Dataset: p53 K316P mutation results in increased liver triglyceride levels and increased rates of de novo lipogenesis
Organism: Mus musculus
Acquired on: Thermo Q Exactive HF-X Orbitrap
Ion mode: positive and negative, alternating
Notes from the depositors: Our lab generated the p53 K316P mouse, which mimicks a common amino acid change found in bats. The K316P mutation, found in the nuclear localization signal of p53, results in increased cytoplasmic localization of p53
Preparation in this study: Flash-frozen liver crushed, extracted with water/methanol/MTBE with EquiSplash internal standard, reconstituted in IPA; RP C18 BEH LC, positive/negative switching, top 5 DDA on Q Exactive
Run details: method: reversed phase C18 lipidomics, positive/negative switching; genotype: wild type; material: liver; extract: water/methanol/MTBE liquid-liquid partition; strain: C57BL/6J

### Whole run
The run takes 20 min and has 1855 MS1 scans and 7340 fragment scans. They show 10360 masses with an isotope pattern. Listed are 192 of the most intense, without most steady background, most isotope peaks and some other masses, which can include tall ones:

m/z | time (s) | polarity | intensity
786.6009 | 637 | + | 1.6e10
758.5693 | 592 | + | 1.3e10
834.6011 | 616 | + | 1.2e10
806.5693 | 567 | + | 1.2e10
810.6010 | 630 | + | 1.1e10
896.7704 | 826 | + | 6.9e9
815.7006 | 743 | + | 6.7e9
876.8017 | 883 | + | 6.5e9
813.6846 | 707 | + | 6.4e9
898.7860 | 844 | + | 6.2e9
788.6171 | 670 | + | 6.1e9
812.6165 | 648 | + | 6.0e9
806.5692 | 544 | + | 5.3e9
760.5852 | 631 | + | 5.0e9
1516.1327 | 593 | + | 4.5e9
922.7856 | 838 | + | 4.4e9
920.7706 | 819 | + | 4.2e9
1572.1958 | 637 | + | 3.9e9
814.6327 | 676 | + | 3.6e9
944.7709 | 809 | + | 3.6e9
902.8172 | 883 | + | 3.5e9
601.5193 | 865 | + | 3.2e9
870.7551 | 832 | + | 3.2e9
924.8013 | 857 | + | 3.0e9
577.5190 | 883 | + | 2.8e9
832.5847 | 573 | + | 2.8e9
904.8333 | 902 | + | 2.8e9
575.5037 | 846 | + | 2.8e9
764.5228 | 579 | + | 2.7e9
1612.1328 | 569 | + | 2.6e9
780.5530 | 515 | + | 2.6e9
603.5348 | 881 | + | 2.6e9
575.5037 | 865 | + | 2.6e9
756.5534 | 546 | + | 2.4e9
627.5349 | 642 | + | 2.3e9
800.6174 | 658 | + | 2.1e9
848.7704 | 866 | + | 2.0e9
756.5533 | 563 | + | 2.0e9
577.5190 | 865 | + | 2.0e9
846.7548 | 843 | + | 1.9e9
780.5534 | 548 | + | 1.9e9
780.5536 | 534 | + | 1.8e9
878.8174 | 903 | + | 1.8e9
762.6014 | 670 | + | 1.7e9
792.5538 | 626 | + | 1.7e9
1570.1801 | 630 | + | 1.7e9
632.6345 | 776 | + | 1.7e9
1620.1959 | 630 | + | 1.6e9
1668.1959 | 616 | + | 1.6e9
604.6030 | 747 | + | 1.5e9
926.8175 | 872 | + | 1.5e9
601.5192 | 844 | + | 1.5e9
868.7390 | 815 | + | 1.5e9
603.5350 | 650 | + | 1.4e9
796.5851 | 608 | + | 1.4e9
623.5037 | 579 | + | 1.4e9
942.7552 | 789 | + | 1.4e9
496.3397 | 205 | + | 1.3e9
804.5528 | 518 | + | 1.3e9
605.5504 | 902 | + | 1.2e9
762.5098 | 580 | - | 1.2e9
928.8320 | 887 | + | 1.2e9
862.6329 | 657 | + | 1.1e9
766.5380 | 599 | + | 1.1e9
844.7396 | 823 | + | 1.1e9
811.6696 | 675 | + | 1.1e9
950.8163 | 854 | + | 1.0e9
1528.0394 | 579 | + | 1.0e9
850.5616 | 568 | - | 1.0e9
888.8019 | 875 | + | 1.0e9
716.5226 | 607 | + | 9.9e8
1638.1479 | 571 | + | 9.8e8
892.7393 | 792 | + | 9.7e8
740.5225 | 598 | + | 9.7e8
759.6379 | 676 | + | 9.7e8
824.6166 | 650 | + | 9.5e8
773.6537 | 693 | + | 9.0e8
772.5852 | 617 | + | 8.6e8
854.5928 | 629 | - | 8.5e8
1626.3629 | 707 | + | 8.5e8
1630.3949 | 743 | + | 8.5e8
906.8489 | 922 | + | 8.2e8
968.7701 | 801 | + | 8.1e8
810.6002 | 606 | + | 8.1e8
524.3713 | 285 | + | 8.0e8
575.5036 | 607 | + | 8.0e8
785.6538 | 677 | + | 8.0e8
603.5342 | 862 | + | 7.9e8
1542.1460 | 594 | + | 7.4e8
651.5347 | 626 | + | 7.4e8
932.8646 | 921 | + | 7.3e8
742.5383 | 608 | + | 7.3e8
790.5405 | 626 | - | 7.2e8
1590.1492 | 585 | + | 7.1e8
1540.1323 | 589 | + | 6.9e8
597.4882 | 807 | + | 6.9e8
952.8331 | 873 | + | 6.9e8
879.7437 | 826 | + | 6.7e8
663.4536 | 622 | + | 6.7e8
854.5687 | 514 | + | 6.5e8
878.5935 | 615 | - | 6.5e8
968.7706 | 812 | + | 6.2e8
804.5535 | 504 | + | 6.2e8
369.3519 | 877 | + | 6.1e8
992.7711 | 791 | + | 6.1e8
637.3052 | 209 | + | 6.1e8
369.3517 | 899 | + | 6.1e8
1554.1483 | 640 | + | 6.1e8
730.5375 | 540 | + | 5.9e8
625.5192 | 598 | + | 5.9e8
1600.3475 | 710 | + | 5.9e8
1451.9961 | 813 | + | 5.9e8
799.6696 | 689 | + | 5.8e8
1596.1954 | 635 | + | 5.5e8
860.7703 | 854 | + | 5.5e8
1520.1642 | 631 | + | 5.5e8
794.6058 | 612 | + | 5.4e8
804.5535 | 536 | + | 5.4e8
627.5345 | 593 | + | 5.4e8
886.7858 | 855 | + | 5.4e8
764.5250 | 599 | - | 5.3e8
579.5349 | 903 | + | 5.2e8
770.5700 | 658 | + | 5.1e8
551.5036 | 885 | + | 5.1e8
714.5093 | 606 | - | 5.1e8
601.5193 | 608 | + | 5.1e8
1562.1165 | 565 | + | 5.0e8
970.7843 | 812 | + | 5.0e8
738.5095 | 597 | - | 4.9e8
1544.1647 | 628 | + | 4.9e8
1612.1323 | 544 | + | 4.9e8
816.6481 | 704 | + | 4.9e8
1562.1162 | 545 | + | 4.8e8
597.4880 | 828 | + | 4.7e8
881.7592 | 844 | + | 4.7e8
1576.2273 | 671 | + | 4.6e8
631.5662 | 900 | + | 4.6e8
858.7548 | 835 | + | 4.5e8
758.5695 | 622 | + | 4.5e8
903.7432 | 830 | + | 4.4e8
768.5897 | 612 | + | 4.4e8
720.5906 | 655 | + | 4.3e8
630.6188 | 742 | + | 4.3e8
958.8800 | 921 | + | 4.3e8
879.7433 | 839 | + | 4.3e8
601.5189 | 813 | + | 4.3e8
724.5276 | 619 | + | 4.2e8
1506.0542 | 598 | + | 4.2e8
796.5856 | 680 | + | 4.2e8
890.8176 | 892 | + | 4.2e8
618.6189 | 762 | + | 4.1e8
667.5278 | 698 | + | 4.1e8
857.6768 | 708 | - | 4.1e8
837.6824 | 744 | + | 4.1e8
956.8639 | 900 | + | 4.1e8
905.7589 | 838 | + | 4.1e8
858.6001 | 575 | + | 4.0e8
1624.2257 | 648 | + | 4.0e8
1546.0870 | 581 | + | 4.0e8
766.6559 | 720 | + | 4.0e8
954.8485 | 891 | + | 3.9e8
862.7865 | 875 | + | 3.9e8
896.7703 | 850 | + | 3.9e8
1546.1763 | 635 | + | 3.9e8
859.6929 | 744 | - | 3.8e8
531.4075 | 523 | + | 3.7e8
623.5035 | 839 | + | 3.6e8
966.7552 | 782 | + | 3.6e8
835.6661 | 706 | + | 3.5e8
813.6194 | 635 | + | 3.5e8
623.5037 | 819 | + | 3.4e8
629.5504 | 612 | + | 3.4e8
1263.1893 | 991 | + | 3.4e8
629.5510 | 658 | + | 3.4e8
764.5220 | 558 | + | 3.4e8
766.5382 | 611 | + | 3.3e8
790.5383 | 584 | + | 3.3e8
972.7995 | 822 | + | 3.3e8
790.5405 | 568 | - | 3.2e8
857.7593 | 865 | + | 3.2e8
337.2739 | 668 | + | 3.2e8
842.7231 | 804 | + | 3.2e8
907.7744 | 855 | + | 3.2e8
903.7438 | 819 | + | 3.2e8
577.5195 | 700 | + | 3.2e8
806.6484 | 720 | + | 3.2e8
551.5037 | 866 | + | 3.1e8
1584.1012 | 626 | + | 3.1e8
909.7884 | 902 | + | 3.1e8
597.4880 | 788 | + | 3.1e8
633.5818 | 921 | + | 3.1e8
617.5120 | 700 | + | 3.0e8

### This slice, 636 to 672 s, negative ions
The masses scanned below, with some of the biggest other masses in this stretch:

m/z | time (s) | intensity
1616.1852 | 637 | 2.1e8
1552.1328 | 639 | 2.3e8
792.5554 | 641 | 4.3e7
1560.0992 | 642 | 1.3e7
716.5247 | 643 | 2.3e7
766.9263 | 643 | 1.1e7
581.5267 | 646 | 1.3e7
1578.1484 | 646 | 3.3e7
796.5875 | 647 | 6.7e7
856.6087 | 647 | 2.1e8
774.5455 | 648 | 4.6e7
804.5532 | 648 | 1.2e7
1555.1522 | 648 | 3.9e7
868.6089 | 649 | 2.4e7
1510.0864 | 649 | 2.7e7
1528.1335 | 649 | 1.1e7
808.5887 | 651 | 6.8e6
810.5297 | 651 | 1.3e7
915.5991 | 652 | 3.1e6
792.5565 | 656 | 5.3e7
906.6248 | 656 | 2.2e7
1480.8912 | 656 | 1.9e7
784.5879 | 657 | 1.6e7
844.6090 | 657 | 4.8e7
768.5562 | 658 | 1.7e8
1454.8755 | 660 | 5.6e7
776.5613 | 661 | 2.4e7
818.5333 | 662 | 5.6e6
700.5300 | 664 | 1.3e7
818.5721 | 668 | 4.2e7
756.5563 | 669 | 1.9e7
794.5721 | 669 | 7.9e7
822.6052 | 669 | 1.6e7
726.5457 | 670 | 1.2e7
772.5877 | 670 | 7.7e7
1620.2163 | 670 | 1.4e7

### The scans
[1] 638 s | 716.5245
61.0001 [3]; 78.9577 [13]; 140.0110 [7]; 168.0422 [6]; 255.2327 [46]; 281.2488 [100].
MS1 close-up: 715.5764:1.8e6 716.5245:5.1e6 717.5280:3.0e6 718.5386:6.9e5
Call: [M-H]- of PE 16:0_18:1, C39H76NO8P (rule-based lipid annotation).
Peak assignments: 281.2488: C18H33O2-

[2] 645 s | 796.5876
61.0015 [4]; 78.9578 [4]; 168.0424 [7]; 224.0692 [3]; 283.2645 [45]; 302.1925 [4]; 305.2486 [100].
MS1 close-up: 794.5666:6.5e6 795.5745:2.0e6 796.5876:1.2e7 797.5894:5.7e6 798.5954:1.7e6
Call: Likely formula C45H84NO8P ([M-H]-, ion C45H83NO8P-). (p = 0.98).
Possible structures for C45H84NO8P [M-H]- (probability): CCCCCCCCC=CCC=CCC=CCCCC(=O)OC(COC(=O)CCCCCCCCCCCCCCCCC)COP(=O)(O)OCCN(C)C 0.22; CCCCCCCCC=CCC=CCC=CCCCC(=O)OCC(COP(=O)(O)OCCN(C)C)OC(=O)CCCCCCCCCCCCCCCCC 0.06; something else 0.72
Peak assignments: 283.2645: C18H35O2-; 302.1925: C22H24N-; 305.2486: C20H33O2-

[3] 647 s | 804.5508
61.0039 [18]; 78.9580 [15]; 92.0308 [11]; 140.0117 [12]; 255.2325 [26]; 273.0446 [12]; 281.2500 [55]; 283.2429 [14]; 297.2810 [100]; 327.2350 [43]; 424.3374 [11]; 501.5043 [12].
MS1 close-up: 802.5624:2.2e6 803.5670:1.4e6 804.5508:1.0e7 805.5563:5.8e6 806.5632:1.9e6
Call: Best ion formula, uncertain: C46H79NO8P-.
Peak assignments: 140.0117: C2H7NO4P-; 281.2500: C18H33O2-; 297.2810: C19H37O2-; 327.2350: C22H31O2-; 501.5043: C35H65O-

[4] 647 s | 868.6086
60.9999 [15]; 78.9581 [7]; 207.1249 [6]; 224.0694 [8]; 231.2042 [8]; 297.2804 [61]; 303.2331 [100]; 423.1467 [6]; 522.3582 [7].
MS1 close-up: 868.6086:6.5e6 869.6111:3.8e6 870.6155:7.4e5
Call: Composition C48H87NO10P-; not identified further. (p = 1.00).
Peak assignments: 207.1249: C9H19O5-; 224.0694: C7H15NO5P-; 297.2804: C19H37O2-; 303.2331: C20H31O2-; 522.3582: C26H53NO7P-

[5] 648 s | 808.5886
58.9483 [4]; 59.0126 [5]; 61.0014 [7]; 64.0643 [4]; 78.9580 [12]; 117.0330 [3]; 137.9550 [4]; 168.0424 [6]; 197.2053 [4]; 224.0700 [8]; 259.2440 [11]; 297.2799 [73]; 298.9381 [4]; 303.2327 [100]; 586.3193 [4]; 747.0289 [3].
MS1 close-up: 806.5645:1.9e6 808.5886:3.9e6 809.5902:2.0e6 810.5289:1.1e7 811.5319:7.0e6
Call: Composition C46H83NO8P-; not identified further. Another ion of the same compound would help confirm this.

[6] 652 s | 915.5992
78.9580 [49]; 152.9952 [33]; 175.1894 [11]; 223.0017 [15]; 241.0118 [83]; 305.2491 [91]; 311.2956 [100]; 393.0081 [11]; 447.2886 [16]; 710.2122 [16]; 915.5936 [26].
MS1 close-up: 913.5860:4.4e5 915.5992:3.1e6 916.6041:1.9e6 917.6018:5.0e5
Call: The fragments point to phosphatidylinositol: PI 20:0_20:3, C49H89O13P, [M-H]-. Chain lengths come from the fragments; sn-positions and double-bond positions are open.
Peak assignments: 223.0017: C6H8O7P-; 241.0118: C6H10O8P-; 305.2491: C20H33O2-; 311.2956: C20H39O2-; 447.2886: C23H44O6P-; 915.5936: C49H88O13P- precursor

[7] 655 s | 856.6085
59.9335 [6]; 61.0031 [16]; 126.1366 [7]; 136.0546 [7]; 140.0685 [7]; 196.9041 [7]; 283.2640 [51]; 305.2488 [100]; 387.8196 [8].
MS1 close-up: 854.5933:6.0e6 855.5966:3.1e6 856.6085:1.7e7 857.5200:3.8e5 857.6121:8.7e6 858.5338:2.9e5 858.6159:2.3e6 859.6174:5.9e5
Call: Probably PE 40:3, C45H84NO8P, as [M+CH3COO]-. Another ion of the same compound would help confirm this. (p = 0.81).
Peak assignments: 305.2488: C20H33O2-

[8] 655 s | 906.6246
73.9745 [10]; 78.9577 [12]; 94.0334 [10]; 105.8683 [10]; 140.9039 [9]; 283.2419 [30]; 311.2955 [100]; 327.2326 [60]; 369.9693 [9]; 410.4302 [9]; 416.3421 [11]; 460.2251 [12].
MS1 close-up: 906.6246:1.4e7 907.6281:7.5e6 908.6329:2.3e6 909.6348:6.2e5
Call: Likely formula C50H88NO8P ([M+HCOO]-, ion C51H89NO10P-). (p = 0.97).
Peak assignments: 311.2955: C20H39O2-; 327.2326: C15H36O5P-; 460.2251: C22H37O8P-•

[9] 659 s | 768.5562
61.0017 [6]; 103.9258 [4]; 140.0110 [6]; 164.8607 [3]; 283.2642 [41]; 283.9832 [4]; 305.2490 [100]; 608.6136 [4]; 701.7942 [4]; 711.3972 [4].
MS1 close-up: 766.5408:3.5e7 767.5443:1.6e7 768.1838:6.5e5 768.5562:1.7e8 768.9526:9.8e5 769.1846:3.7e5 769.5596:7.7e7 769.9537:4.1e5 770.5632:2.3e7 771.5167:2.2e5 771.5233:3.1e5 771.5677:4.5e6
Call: Fragments are those of a phosphatidylethanolamine. Mass fits PE 18:0_20:3, C43H80NO8P, as [M-H]-. Chain lengths come from the fragments; sn-positions and double-bond positions are open.
Peak assignments: 283.2642: C18H35O2-; 305.2490: C20H33O2-

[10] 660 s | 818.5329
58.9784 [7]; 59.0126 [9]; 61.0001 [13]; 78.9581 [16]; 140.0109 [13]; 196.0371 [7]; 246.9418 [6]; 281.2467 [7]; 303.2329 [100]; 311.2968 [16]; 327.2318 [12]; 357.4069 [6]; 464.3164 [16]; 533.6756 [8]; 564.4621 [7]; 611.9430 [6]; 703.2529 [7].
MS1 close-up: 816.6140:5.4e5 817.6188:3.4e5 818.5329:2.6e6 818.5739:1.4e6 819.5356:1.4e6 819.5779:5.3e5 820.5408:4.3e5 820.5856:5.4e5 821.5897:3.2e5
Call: Lipid PE O-38:5 (C43H78NO7P, [M-H+HCOONa]-); chains and positions are not fixed. Another ion of the same compound would help confirm this. (p = 0.91).
Peak assignments: 196.0371: C3H12NNaO5P-; 281.2467: C16H34NaO2-; 303.2329: C20H31O2-; 311.2968: C20H39O2-; 564.4621: C32H63NNaO5-

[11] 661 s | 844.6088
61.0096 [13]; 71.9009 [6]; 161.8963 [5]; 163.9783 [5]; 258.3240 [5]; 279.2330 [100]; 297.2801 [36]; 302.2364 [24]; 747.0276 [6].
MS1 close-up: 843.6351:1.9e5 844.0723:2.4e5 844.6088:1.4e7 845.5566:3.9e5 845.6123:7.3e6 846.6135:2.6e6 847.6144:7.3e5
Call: Likely formula C45H86NO8P ([M+HCOO]-, ion C46H87NO10P-). (p = 0.93).
Peak assignments: 279.2330: C18H31O2-; 297.2801: C19H37O2-

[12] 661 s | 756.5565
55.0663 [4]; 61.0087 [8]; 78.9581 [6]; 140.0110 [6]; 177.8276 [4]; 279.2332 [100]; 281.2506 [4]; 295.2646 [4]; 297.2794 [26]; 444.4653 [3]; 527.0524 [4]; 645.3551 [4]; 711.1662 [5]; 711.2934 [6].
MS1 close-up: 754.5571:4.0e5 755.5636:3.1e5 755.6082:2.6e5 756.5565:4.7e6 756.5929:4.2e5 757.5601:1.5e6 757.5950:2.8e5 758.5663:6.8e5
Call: Lipid: PE 18:2_19:0 (C42H80NO8P, [M-H]-).
Peak assignments: 279.2332: C18H31O2-; 281.2506: C18H33O2-; 295.2646: C19H35O2-

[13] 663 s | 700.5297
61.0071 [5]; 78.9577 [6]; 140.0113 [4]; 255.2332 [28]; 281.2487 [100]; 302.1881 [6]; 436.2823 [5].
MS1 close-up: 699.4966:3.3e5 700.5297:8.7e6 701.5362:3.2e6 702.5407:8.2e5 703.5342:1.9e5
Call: Likely formula C39H76NO7P ([M-H]-, ion C39H75NO7P-). (p = 0.98). Likely class: Glycerophospholipids.
Peak assignments: 255.2332: C16H31O2-; 281.2487: C18H33O2-

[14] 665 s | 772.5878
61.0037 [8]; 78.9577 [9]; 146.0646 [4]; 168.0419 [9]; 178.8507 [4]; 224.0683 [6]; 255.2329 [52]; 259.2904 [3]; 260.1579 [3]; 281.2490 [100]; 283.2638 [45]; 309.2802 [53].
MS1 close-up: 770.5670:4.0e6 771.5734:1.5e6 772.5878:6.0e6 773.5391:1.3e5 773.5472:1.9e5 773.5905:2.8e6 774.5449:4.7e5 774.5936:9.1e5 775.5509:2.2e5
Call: Likely formula C43H84NO8P ([M-H]-, ion C43H83NO8P-). (p = 0.95).
Peak assignments: 255.2329: C16H31O2-; 281.2490: C18H33O2-; 309.2802: C20H37O2-

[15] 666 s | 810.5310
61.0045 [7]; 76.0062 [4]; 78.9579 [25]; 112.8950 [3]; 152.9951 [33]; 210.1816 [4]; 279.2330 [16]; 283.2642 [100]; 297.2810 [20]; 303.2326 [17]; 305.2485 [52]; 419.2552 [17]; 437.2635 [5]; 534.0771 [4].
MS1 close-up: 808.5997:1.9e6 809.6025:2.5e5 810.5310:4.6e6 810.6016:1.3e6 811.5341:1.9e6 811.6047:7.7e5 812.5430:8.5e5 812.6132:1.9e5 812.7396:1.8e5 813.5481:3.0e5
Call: Composition C44H77NO10P-; not identified further.

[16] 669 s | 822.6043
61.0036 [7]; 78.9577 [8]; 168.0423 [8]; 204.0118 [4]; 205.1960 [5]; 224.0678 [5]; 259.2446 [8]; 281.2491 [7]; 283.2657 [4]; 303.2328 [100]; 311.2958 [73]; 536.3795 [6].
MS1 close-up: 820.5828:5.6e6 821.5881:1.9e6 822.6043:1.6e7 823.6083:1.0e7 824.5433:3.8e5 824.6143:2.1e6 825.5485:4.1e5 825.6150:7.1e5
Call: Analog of PE 40:4; mass difference +28.0313, +C2H4. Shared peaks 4, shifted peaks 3. Ion C47H85NO8P-, neutral C47H86NO8P. Probably C2H4 more (chain two carbons longer, or two methyls); the site is not known. The formula is firmer than the structure.
Peak assignments: 205.1960: C15H25-; 259.2446: C19H31-; 283.2657: C18H35O2-; 303.2328: C20H31O2-; 311.2958: C20H39O2-

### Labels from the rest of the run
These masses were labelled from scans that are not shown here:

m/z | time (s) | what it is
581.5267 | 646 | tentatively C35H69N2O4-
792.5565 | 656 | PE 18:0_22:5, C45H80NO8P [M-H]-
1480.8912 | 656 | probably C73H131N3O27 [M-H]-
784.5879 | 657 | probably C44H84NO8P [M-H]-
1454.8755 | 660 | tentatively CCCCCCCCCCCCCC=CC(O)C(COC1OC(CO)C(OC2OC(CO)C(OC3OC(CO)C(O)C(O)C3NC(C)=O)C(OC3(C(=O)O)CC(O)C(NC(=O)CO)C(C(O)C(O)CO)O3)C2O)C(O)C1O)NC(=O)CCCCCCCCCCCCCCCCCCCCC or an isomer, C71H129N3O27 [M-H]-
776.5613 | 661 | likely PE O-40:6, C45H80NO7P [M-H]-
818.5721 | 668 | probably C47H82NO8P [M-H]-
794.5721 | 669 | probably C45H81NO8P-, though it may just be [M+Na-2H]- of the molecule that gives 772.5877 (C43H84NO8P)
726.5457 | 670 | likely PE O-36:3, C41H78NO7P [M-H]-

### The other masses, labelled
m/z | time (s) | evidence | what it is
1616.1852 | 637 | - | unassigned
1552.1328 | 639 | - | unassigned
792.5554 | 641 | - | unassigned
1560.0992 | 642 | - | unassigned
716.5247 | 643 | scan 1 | PE 16:0_18:1, C39H76NO8P [M-H]-
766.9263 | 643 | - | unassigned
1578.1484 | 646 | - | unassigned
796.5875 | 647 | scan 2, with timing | probably [M-H]- of the molecule that gives 856.6087 (likely PE 40:3)
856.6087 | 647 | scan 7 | likely PE 40:3, C45H84NO8P [M+CH3COO]-
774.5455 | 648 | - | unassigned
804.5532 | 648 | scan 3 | tentatively C46H79NO8P-
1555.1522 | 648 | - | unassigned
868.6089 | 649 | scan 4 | C48H87NO10P-
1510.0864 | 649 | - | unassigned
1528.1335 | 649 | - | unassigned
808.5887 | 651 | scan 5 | probably C46H83NO8P-
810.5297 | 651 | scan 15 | probably C44H77NO10P-
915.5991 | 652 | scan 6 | PI 20:0_20:3, C49H89O13P [M-H]-
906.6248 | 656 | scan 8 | probably C50H88NO8P [M+HCOO]-
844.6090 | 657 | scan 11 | probably C45H86NO8P [M+HCOO]-
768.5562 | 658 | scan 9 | PE 18:0_20:3, C43H80NO8P [M-H]-
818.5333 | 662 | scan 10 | likely PE O-38:5, C43H78NO7P [M-H+HCOONa]-
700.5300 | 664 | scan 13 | probably C39H76NO7P [M-H]-
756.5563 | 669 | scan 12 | PE 18:2_19:0, C42H80NO8P [M-H]-
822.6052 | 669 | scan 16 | C47H85NO8P-
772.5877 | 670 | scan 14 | probably C43H84NO8P [M-H]-
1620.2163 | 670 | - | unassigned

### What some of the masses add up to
- At 647 s, 2 masses probably come from one molecule, likely PE 40:3 (C45H84NO8P): 856.6087 [M+CH3COO]- and 796.5875 [M-H]-.